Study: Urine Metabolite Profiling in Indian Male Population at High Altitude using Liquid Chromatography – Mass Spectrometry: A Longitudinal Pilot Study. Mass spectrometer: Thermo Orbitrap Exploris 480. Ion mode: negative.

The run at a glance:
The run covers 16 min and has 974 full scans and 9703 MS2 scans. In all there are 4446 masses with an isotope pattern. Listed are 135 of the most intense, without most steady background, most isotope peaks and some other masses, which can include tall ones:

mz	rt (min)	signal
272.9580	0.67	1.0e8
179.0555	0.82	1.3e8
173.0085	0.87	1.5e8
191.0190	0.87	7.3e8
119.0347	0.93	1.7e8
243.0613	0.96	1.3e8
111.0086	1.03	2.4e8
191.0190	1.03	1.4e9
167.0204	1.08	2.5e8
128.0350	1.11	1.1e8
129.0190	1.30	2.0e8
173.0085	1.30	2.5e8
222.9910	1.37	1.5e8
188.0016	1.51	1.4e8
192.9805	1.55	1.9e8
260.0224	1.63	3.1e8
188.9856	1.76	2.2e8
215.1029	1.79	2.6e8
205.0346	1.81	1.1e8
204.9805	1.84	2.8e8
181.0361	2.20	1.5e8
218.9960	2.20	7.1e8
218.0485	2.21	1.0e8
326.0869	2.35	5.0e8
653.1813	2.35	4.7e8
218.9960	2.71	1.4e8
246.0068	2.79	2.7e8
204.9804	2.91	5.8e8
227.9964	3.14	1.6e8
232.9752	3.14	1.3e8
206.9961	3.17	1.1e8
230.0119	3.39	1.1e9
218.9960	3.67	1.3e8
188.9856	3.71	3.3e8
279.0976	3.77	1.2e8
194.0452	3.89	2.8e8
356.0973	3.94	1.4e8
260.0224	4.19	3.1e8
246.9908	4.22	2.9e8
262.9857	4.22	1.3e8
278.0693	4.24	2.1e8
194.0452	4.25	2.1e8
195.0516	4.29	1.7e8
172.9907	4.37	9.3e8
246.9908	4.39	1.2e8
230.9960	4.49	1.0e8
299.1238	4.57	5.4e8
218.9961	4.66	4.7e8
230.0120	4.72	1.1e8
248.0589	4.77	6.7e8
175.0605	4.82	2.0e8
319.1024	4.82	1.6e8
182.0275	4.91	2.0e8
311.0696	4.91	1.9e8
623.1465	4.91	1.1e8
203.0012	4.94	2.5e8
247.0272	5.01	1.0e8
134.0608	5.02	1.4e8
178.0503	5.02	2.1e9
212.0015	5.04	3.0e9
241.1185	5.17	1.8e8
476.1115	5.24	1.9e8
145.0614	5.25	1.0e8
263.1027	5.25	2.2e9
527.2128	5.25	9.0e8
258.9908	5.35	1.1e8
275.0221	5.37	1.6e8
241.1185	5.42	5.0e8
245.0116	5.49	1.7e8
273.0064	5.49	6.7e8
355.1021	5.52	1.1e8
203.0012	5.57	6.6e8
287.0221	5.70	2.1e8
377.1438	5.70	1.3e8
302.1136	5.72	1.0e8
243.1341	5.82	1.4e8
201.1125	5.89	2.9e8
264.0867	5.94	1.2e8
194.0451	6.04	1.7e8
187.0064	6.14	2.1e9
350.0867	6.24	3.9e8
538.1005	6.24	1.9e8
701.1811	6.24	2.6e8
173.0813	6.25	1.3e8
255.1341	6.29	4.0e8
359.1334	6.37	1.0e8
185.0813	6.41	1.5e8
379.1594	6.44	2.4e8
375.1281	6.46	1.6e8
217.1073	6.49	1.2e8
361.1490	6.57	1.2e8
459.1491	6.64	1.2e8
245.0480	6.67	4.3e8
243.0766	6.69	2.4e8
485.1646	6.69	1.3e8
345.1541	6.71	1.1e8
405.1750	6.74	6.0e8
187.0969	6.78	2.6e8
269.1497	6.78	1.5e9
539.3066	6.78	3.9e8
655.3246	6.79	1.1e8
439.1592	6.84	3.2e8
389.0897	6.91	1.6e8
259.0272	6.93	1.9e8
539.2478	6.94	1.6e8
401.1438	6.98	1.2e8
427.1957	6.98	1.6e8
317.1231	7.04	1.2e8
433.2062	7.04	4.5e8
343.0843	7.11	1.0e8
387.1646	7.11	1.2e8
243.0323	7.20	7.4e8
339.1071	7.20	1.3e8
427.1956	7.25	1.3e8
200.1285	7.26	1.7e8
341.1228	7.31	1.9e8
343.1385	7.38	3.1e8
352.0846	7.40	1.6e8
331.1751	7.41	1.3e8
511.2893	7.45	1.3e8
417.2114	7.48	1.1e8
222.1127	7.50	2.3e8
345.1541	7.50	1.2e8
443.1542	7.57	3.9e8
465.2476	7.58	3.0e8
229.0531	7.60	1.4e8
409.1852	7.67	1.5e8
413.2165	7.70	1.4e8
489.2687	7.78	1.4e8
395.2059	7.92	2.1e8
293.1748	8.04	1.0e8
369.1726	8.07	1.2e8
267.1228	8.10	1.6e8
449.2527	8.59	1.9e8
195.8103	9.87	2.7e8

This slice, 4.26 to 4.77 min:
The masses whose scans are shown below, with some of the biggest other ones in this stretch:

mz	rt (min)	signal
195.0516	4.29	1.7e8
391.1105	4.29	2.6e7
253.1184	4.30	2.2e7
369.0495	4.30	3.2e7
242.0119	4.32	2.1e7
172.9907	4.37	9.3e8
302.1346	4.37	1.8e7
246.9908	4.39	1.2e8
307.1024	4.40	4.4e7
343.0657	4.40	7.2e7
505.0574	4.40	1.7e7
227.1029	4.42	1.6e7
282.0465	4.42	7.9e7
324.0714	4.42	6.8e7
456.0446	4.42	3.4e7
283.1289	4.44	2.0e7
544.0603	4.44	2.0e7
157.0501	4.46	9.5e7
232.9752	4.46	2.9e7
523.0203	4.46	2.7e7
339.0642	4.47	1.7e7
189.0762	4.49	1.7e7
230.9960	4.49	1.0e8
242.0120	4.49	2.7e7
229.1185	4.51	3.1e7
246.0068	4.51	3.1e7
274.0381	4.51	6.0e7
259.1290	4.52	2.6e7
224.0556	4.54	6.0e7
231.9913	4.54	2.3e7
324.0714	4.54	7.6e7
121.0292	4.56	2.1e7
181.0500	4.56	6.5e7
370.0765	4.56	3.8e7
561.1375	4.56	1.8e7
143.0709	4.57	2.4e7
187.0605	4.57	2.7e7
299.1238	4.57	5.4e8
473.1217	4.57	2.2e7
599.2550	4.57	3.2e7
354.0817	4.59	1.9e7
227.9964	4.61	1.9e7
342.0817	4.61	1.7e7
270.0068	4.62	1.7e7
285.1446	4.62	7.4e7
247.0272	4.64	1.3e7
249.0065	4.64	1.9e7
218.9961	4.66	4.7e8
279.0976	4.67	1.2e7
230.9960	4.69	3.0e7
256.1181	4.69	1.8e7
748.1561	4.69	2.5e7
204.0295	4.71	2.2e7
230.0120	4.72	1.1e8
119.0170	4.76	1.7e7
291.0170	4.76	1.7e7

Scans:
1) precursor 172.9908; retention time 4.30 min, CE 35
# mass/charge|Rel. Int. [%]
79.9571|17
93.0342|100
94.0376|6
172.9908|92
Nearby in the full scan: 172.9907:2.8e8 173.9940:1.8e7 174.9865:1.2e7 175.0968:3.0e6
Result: Best structure, with high confidence: Phenylsulfate, O=S(=O)(O)Oc1ccccc1 (C6H6O4S, [M-H]-). Confidence 0.94. Class: Organic sulfuric acids and derivatives.
Ranked candidates for C6H6O4S [M-H]-: Phenylsulfate, O=S(=O)(O)Oc1ccccc1 (0.94); something else (0.06)
Fragment ions: 93.0342: C6H5O- from *Oc1ccccc1; 172.9908: precursor

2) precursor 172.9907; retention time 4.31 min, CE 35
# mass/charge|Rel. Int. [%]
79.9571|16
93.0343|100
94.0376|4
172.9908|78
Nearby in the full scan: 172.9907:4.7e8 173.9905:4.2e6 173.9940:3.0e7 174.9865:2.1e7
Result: Composition C6H5O4S-; not identified further. Confidence 1.00.
Fragment ions: 93.0343: C6H5O- loss of SO3; 172.9908: precursor

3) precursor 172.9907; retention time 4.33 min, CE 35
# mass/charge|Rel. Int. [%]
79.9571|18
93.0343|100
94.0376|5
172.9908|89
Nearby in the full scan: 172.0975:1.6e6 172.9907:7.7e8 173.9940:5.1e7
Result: Best structure, with high confidence: Phenylsulfate, O=S(=O)(O)Oc1ccccc1 (C6H6O4S, [M-H]-). Confidence 0.94. Class: Organic sulfuric acids and derivatives.
Ranked candidates for C6H6O4S [M-H]-: Phenylsulfate, O=S(=O)(O)Oc1ccccc1 (0.94); something else (0.06)
Fragment ions: 93.0343: C6H5O- from *Oc1ccccc1; 172.9908: precursor

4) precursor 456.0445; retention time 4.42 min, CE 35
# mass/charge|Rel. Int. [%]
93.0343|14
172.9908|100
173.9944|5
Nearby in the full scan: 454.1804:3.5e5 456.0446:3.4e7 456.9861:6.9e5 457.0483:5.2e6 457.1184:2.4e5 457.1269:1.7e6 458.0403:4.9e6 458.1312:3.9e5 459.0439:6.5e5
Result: Small ions: 93.0343 C6H5O-.

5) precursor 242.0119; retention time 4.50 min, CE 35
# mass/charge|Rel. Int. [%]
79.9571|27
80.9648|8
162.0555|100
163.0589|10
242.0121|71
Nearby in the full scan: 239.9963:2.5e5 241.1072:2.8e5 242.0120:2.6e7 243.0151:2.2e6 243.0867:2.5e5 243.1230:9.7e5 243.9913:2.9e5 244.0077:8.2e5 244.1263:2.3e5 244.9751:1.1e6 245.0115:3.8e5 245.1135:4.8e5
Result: Ion C9H8NO5S-, likely [M-H]- of C9H9NO5S; structure open. Confidence 1.00. Class: Organic sulfuric acids and derivatives.
Fragment ions: 80.9648: HO3S-; 162.0555: C9H8NO2- loss of SO3; 242.0121: precursor

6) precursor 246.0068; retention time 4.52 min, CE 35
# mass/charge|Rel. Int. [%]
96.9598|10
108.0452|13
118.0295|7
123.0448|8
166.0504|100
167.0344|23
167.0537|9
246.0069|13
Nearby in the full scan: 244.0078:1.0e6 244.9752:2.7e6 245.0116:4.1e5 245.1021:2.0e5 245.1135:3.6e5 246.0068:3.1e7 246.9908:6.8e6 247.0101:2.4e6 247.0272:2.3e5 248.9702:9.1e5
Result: Ion C8H8NO6S-, likely [M-H]- of C8H9NO6S; structure open. Confidence 1.00. Class: Organic sulfuric acids and derivatives.
Ranked candidates for C8H9NO6S [M-H]-: HHPAA sulfate, O=C(CO)Nc1ccccc1OS(=O)(=O)O (0.62); something else (0.38)
Fragment ions: 96.9598: HO4S-; 108.0452: C6H6NO-; 118.0295: C7H4NO-; 123.0448: C7H7O2-; 166.0504: C8H8NO3- loss of SO3; 167.0344: C8H7O4- loss of HNO2S; 246.0069: precursor

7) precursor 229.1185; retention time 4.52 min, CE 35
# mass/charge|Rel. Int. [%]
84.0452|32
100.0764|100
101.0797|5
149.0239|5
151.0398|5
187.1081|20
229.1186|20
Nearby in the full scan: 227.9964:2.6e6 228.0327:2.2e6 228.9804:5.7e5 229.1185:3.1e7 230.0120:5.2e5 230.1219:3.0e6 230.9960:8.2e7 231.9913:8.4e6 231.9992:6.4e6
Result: Ion C10H17N2O4-, likely [M-H]- of C10H18N2O4; structure open. Confidence 1.00. Class: Carboxylic acids and derivatives.
Fragment ions: 84.0452: C4H6NO-; 100.0764: C5H10NO-; 151.0398: C8H7O3-; 187.1081: C8H15N2O3- loss of C2H2O; 229.1186: precursor

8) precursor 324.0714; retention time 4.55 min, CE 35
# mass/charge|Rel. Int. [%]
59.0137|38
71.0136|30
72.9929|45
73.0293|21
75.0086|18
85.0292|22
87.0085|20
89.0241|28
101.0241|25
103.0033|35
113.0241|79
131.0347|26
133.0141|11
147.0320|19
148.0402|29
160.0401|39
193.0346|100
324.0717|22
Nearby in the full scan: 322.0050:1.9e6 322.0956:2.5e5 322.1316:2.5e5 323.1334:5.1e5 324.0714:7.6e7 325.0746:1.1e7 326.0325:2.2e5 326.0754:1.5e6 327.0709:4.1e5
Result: Ion C14H14NO8-, likely [M-H]- of C14H15NO8; structure open. Confidence 1.00.
Fragment ions: 59.0137: C2H3O2-; 71.0136: C3H3O2-; 72.9929: C2HO3-; 73.0293: C3H5O2-; 75.0086: C2H3O3-; 85.0292: C4H5O2-; 87.0085: C3H3O3-; 89.0241: C3H5O3-; 101.0241: C4H5O3-; 103.0033: C3H3O4-; 113.0241: C5H5O3-; 131.0347: C5H7O4-; 133.0141: C4H5O5-; 147.0320: C8H5NO2-•; 148.0402: C8H6NO2-; 160.0401: C9H6NO2-; 193.0346: C6H9O7-; 324.0717: precursor

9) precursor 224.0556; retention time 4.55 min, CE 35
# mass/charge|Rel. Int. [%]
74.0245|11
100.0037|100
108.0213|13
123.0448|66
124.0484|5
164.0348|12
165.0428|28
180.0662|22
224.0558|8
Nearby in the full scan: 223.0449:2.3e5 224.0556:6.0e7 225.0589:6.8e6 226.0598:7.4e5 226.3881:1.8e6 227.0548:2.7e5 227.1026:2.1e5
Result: Composition C10H10NO5-; not identified further. Confidence 1.00. Class: Carboxylic acids and derivatives.
Fragment ions: 74.0245: C2H4NO2-; 100.0037: C3H2NO3-; 108.0213: C6H4O2-•; 123.0448: C7H7O2-; 164.0348: C8H6NO3- loss of C2H4O2; 165.0428: C8H7NO3-•; 180.0662: C9H10NO3- loss of CO2; 224.0558: precursor

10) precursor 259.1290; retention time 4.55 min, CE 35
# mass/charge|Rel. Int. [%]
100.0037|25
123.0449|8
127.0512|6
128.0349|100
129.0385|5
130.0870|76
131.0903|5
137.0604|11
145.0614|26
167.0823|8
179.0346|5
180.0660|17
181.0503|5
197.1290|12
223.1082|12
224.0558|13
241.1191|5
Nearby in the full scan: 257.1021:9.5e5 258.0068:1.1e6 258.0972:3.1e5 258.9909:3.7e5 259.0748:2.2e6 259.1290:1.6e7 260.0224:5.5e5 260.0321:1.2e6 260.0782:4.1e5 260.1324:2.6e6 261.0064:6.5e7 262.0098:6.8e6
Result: Composition C11H19N2O5-; not identified further. Confidence 1.00.
Fragment ions: 100.0037: C3H2NO3-; 123.0449: C7H7O2-; 127.0512: C5H7N2O2-; 128.0349: C5H6NO3-; 130.0870: C6H12NO2-; 137.0604: C8H9O2-; 145.0614: C5H9N2O3-; 167.0823: C8H11N2O2- loss of C3H8O3; 180.0660: C9H10NO3-; 181.0503: C9H9O4-; 197.1290: C10H17N2O2- loss of CH2O3; 223.1082: C11H15N2O3- loss of 2 H2O; 241.1191: C11H17N2O4- loss of H2O

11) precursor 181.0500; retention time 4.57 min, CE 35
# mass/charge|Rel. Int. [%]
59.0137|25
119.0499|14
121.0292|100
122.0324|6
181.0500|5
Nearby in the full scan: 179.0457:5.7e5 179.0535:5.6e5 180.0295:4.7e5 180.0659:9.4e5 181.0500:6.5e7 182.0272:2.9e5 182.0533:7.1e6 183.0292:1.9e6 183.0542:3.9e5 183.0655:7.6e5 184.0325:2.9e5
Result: Composition C9H9O4-; not identified further. Confidence 1.00.
Fragment ions: 59.0137: C2H3O2-; 119.0499: C8H7O- loss of CH2O3; 121.0292: C7H5O2- loss of C2H4O2; 181.0500: precursor

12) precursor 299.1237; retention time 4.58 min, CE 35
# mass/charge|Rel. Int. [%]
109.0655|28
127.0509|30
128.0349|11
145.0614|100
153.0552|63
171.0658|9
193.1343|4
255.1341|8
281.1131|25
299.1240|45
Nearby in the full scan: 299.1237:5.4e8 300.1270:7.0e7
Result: Composition C13H19N2O6-; not identified further. Confidence 1.00.
Fragment ions: 109.0655: C7H9O-; 127.0509: C5H7N2O2-; 128.0349: C5H6NO3-; 145.0614: C5H9N2O3-; 153.0552: C8H9O3-; 171.0658: C8H11O4-; 193.1343: C11H17N2O-; 255.1341: C12H19N2O4- loss of CO2; 281.1131: C13H17N2O5- loss of H2O; 299.1240: precursor

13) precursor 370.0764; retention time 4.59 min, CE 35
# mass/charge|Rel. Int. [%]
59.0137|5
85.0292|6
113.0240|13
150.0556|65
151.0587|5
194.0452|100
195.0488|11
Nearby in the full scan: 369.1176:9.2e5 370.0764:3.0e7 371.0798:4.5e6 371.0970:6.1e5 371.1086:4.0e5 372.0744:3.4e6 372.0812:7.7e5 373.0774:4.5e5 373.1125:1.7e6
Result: Comes out with scan 8, and the two masses fit one molecule, C14H15NO8, as [M-H]- there and [M+HCOO]- here. That would make the ion C15H16NO10-.
Fragment ions: 59.0137: C2H3O2-; 85.0292: C4H5O2-; 113.0240: C5H5O3-; 150.0556: C8H8NO2-; 194.0452: C9H8NO4-

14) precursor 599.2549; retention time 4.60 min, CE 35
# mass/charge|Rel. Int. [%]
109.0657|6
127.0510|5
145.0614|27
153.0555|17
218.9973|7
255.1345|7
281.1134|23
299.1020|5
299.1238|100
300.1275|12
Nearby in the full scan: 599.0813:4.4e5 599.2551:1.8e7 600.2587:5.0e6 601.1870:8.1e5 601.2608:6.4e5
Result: Composition C26H39N4O12-; not identified further. Confidence 0.98. Class: Carboxylic acids and derivatives. This ion alone may not settle the call.
Fragment ions: 109.0657: C7H9O-; 127.0510: C5H7N2O2-; 145.0614: C5H9N2O3-; 153.0555: C8H9O3-; 255.1345: C12H19N2O4-; 281.1134: C13H17N2O5-; 299.1020: C16H15N2O4-; 299.1238: C13H19N2O6-

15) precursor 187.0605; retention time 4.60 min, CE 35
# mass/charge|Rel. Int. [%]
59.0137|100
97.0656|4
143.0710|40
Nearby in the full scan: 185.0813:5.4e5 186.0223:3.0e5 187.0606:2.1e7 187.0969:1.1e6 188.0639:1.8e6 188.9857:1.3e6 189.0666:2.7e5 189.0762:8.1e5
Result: Ion C8H11O5-, likely [M-H]- of C8H12O5; structure open. Confidence 0.95.
Fragment ions: 59.0137: C2H3O2-; 97.0656: C6H9O- loss of C2H2O4; 143.0710: C7H11O3- loss of CO2

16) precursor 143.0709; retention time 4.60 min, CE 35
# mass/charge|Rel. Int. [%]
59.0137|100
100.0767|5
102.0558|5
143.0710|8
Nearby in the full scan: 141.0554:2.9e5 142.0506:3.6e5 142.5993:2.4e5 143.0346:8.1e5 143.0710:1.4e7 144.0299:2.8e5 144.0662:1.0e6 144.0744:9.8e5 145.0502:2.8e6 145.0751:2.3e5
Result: Comes out with scan 15, which has this ion among its fragments, so it may be a piece broken off in the ion source. Without that clue: Ion C7H11O3-, likely [M-H]- of C7H12O3; structure open. Confidence 0.94.
Fragment ions: 59.0137: C2H3O2- loss of C5H8O; 143.0710: precursor

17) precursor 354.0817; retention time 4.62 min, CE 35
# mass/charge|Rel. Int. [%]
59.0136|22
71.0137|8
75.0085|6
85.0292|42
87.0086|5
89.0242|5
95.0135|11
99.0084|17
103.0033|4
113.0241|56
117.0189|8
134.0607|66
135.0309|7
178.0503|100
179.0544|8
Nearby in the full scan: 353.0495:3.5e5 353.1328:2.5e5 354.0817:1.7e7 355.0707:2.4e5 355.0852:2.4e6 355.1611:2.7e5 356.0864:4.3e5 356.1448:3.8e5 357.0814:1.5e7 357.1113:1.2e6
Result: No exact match. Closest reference: Acetaminophen glucuronide, CC(O)=Nc1ccc(OC2OC(C(=O)O)C(O)C(O)C2O)cc1 ([M-H]- 326.0881), shifted by +27.9949 (+CO). So [M-H]- of C15H17NO9. Treat the relationship as a lead only.
Fragment ions: 59.0136: C2H3O2-; 71.0137: C3H3O2-; 75.0085: C2H3O3-; 85.0292: C4H5O2-; 87.0086: C3H3O3-; 89.0242: C3H5O3-; 95.0135: C5H3O2-; 99.0084: C4H3O3-; 103.0033: C3H3O4-; 113.0241: C5H5O3-; 117.0189: C4H5O4-; 178.0503: C9H8NO3-

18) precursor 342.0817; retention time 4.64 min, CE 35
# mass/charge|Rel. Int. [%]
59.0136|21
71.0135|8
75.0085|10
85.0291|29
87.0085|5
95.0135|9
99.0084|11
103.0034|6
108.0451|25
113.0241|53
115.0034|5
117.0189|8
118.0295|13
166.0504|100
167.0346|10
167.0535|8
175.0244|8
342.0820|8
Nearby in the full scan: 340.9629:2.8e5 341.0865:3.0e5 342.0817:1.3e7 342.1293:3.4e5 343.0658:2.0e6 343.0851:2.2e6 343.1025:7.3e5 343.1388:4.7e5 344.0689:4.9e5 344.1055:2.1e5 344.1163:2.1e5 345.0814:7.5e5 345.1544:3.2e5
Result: Level 3: related to the [M-H]- ion of Acetaminophen glucuronide, CC(O)=Nc1ccc(OC2OC(C(=O)O)C(O)C(O)C2O)cc1, with +O (+15.9949 Da). Formula C14H17NO9, [M-H]-. Suggests an extra oxygen (hydroxylated or oxidized form). The formula is firmer than the structure.
Fragment ions: 59.0136: C2H3O2-; 71.0135: C3H3O2-; 75.0085: C2H3O3-; 85.0291: C4H5O2-; 87.0085: C3H3O3-; 95.0135: C5H3O2-; 99.0084: C4H3O3-; 103.0034: C3H3O4-; 113.0241: C5H5O3-; 115.0034: C4H3O4-; 117.0189: C4H5O4-; 166.0504: C8H8NO3-; 175.0244: C6H7O6-; 342.0820: precursor

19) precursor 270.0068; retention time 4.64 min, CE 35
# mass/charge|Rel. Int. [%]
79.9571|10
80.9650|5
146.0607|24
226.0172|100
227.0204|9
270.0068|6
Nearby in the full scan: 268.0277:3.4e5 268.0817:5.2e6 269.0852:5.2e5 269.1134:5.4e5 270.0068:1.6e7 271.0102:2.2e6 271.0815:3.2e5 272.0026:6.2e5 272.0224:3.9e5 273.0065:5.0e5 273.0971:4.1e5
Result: Ion C10H8NO6S-, likely [M-H]- of C10H9NO6S; structure open. Confidence 1.00.
Ranked candidates for C10H9NO6S [M-H]-: O=C(O)Cc1c[nH]c2ccc(OS(=O)(=O)O)cc12 (0.11); something else (0.89)
Fragment ions: 80.9650: HO3S-; 146.0607: C9H8NO-; 226.0172: C9H8NO4S- loss of CO2; 270.0068: precursor

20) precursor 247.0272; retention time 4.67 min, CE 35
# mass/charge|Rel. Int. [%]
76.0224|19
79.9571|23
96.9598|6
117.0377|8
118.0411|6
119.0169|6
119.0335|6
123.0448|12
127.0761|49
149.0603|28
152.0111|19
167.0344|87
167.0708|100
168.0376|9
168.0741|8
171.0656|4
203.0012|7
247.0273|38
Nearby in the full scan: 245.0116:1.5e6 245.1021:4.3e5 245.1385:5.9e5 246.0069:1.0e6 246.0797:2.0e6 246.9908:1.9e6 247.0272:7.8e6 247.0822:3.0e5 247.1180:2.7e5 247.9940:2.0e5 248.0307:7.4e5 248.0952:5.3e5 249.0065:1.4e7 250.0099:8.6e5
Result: Ion C9H11O6S-, likely [M-H]- of C9H12O6S; structure open. Confidence 0.99. Class: Organic sulfuric acids and derivatives.
Fragment ions: 96.9598: HO4S-; 117.0377: C5H9OS-; 119.0169: C4H7O2S-; 123.0448: C7H7O2-; 127.0761: C7H11O2-; 149.0603: C9H9O2- loss of H2O4S; 152.0111: C7H4O4-•; 167.0344: C8H7O4- loss of CH4O2S; 167.0708: C9H11O3- loss of SO3; 171.0656: C8H11O4- loss of CO2S; 203.0012: C7H7O5S- loss of C2H4O; 247.0273: precursor

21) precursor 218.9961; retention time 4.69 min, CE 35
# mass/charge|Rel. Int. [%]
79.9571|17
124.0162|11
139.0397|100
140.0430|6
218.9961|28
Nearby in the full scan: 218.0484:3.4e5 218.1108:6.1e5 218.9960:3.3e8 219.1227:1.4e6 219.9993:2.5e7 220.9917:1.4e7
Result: Composition C7H7O6S-; not identified further. Confidence 1.00. Class: Organic sulfuric acids and derivatives.
Fragment ions: 124.0162: C6H4O3-•; 139.0397: C7H7O3- loss of SO3; 218.9961: precursor

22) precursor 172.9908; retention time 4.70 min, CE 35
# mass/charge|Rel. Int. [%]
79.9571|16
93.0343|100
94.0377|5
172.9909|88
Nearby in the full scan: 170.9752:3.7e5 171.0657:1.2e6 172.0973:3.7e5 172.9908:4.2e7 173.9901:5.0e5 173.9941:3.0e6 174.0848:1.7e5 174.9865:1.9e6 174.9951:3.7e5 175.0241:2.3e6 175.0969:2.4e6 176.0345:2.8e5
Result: Best structure, with high confidence: Phenylsulfate, O=S(=O)(O)Oc1ccccc1 (C6H6O4S, [M-H]-). Confidence 0.94.
Ranked candidates for C6H6O4S [M-H]-: Phenylsulfate, O=S(=O)(O)Oc1ccccc1 (0.94); something else (0.06)
Fragment ions: 93.0343: C6H5O- from *Oc1ccccc1; 172.9909: precursor

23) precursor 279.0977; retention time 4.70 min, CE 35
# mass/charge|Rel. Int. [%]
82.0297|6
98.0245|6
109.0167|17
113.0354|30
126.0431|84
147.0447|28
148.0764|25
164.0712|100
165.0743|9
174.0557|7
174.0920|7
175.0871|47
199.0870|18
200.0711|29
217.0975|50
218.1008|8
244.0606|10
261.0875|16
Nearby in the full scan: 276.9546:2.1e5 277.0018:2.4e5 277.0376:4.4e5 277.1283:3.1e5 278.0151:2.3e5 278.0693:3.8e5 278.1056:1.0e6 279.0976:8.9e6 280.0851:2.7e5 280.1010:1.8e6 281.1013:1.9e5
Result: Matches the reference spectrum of Asp-Phe. Formula C13H16N2O5, ion [M-H]-, structure NC(CC(=O)O)C(O)=NC(Cc1ccccc1)C(=O)O. Class: Organic acids and derivatives / Carboxylic acids and derivatives.
Fragment ions: 82.0297: C4H4NO-; 98.0245: C4H4NO2-; 109.0167: C5H3NO2-•; 113.0354: C4H5N2O2-; 126.0431: C5H6N2O2-•; 147.0447: C9H7O2- from *C(Cc1ccccc1)C(=O)O; 148.0764: C9H10NO-; 164.0712: C9H10NO2-; 174.0557: C10H8NO2-; 174.0920: C11H12NO-; 175.0871: C10H11N2O-; 199.0870: C12H11N2O- loss of CH4O4; 200.0711: C12H10NO2- loss of CH5NO3; 217.0975: C12H13N2O2- loss of CH2O3; 244.0606: C13H10NO4- loss of H2O + NH3; 261.0875: C13H13N2O4- loss of H2O

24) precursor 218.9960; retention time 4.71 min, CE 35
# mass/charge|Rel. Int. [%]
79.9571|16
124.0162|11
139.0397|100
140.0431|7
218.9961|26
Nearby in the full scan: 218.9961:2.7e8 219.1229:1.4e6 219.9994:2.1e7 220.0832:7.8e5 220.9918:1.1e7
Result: Composition C7H7O6S-; not identified further. Confidence 1.00. Class: Organic sulfuric acids and derivatives.
Fragment ions: 124.0162: C6H4O3-•; 139.0397: C7H7O3- loss of SO3; 218.9961: precursor

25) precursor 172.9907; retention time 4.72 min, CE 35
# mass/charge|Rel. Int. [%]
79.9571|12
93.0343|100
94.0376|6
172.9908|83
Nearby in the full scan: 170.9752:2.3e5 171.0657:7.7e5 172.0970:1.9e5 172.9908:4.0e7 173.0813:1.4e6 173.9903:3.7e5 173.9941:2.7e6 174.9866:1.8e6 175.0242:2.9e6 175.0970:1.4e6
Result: Best structure, with high confidence: Phenylsulfate, O=S(=O)(O)Oc1ccccc1 (C6H6O4S, [M-H]-). Confidence 0.94. Class: Organic sulfuric acids and derivatives.
Ranked candidates for C6H6O4S [M-H]-: Phenylsulfate, O=S(=O)(O)Oc1ccccc1 (0.94); something else (0.06)
Fragment ions: 93.0343: C6H5O- from *Oc1ccccc1; 172.9908: precursor

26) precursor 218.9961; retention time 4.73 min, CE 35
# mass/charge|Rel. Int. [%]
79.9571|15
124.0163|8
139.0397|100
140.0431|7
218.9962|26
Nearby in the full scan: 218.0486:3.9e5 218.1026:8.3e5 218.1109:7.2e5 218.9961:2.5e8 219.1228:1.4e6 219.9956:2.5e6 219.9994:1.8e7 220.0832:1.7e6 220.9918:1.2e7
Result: Composition C7H7O6S-; not identified further. Confidence 1.00. Class: Organic sulfuric acids and derivatives.
Fragment ions: 139.0397: C7H7O3- loss of SO3; 218.9962: precursor

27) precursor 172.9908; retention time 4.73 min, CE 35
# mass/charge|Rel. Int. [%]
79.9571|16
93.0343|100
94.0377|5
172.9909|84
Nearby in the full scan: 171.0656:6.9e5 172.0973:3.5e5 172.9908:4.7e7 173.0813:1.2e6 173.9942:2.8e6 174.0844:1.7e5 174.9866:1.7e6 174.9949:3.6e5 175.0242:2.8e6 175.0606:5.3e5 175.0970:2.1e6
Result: Best structure, with high confidence: Phenylsulfate, O=S(=O)(O)Oc1ccccc1 (C6H6O4S, [M-H]-). Confidence 0.94.
Ranked candidates for C6H6O4S [M-H]-: Phenylsulfate, O=S(=O)(O)Oc1ccccc1 (0.94); something else (0.06)
Fragment ions: 93.0343: C6H5O- from *Oc1ccccc1; 172.9909: precursor

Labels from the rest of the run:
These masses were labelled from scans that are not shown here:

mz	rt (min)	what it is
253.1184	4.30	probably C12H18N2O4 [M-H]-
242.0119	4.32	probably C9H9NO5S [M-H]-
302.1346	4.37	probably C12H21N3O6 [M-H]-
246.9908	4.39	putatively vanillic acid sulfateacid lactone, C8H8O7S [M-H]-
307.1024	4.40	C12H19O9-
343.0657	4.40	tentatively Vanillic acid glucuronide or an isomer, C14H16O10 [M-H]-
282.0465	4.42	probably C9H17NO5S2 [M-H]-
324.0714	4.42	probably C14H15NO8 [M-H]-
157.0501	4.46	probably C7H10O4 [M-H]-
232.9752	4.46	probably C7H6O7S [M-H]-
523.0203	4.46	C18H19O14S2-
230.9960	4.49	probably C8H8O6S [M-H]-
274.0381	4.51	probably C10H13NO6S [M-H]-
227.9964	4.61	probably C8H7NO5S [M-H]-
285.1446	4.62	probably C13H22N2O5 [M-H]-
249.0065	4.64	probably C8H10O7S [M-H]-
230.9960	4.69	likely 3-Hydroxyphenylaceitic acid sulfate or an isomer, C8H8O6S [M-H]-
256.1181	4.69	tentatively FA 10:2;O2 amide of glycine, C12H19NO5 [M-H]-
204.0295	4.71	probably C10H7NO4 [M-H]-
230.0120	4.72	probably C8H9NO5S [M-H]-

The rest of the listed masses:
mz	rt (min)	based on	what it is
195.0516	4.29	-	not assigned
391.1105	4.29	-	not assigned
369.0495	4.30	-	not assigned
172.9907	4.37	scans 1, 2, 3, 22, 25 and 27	Phenylsulfate, C6H6O4S [M-H]-
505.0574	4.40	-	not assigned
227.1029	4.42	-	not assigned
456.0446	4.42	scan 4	not assigned
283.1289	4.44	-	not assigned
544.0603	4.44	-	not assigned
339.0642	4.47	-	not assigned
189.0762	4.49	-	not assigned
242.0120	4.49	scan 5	probably C9H9NO5S [M-H]-
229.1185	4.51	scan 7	probably C10H18N2O4 [M-H]-
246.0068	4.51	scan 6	probably C8H9NO6S [M-H]-
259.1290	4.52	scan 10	C11H19N2O5-
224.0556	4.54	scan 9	C10H10NO5-
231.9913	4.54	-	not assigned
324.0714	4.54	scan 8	probably C14H15NO8 [M-H]-
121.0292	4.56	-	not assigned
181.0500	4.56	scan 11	C9H9O4-
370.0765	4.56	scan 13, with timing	probably [M+HCOO]- of the molecule that gives 324.0714 (C14H15NO8)
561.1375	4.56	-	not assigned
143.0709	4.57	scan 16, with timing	C7H11O3-, probably an in-source fragment of the molecule that gives 187.0605 (C8H12O5)
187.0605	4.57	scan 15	probably C8H12O5 [M-H]-
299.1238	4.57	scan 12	C13H19N2O6-
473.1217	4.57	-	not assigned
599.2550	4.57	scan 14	probably C26H39N4O12-
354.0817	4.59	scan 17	probably C15H17NO9 [M-H]-
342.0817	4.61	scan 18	probably C14H17NO9 [M-H]-
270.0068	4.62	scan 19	probably C10H9NO6S [M-H]-
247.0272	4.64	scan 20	probably C9H12O6S [M-H]-
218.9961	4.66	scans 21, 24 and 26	C7H7O6S-
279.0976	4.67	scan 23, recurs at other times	putatively Asp-Phe, C13H16N2O5 [M-H]- (perhaps background, or a peak's tail)
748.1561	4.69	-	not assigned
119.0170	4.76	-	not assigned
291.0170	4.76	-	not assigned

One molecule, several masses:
- At 4.54 min, 2 masses probably come from one molecule, C14H15NO8: 324.0714 [M-H]- and 370.0765 [M+HCOO]-.
- At 4.57 min, 2 masses probably come from one molecule, C8H12O5: 187.0605 [M-H]- and 143.0709 fragment.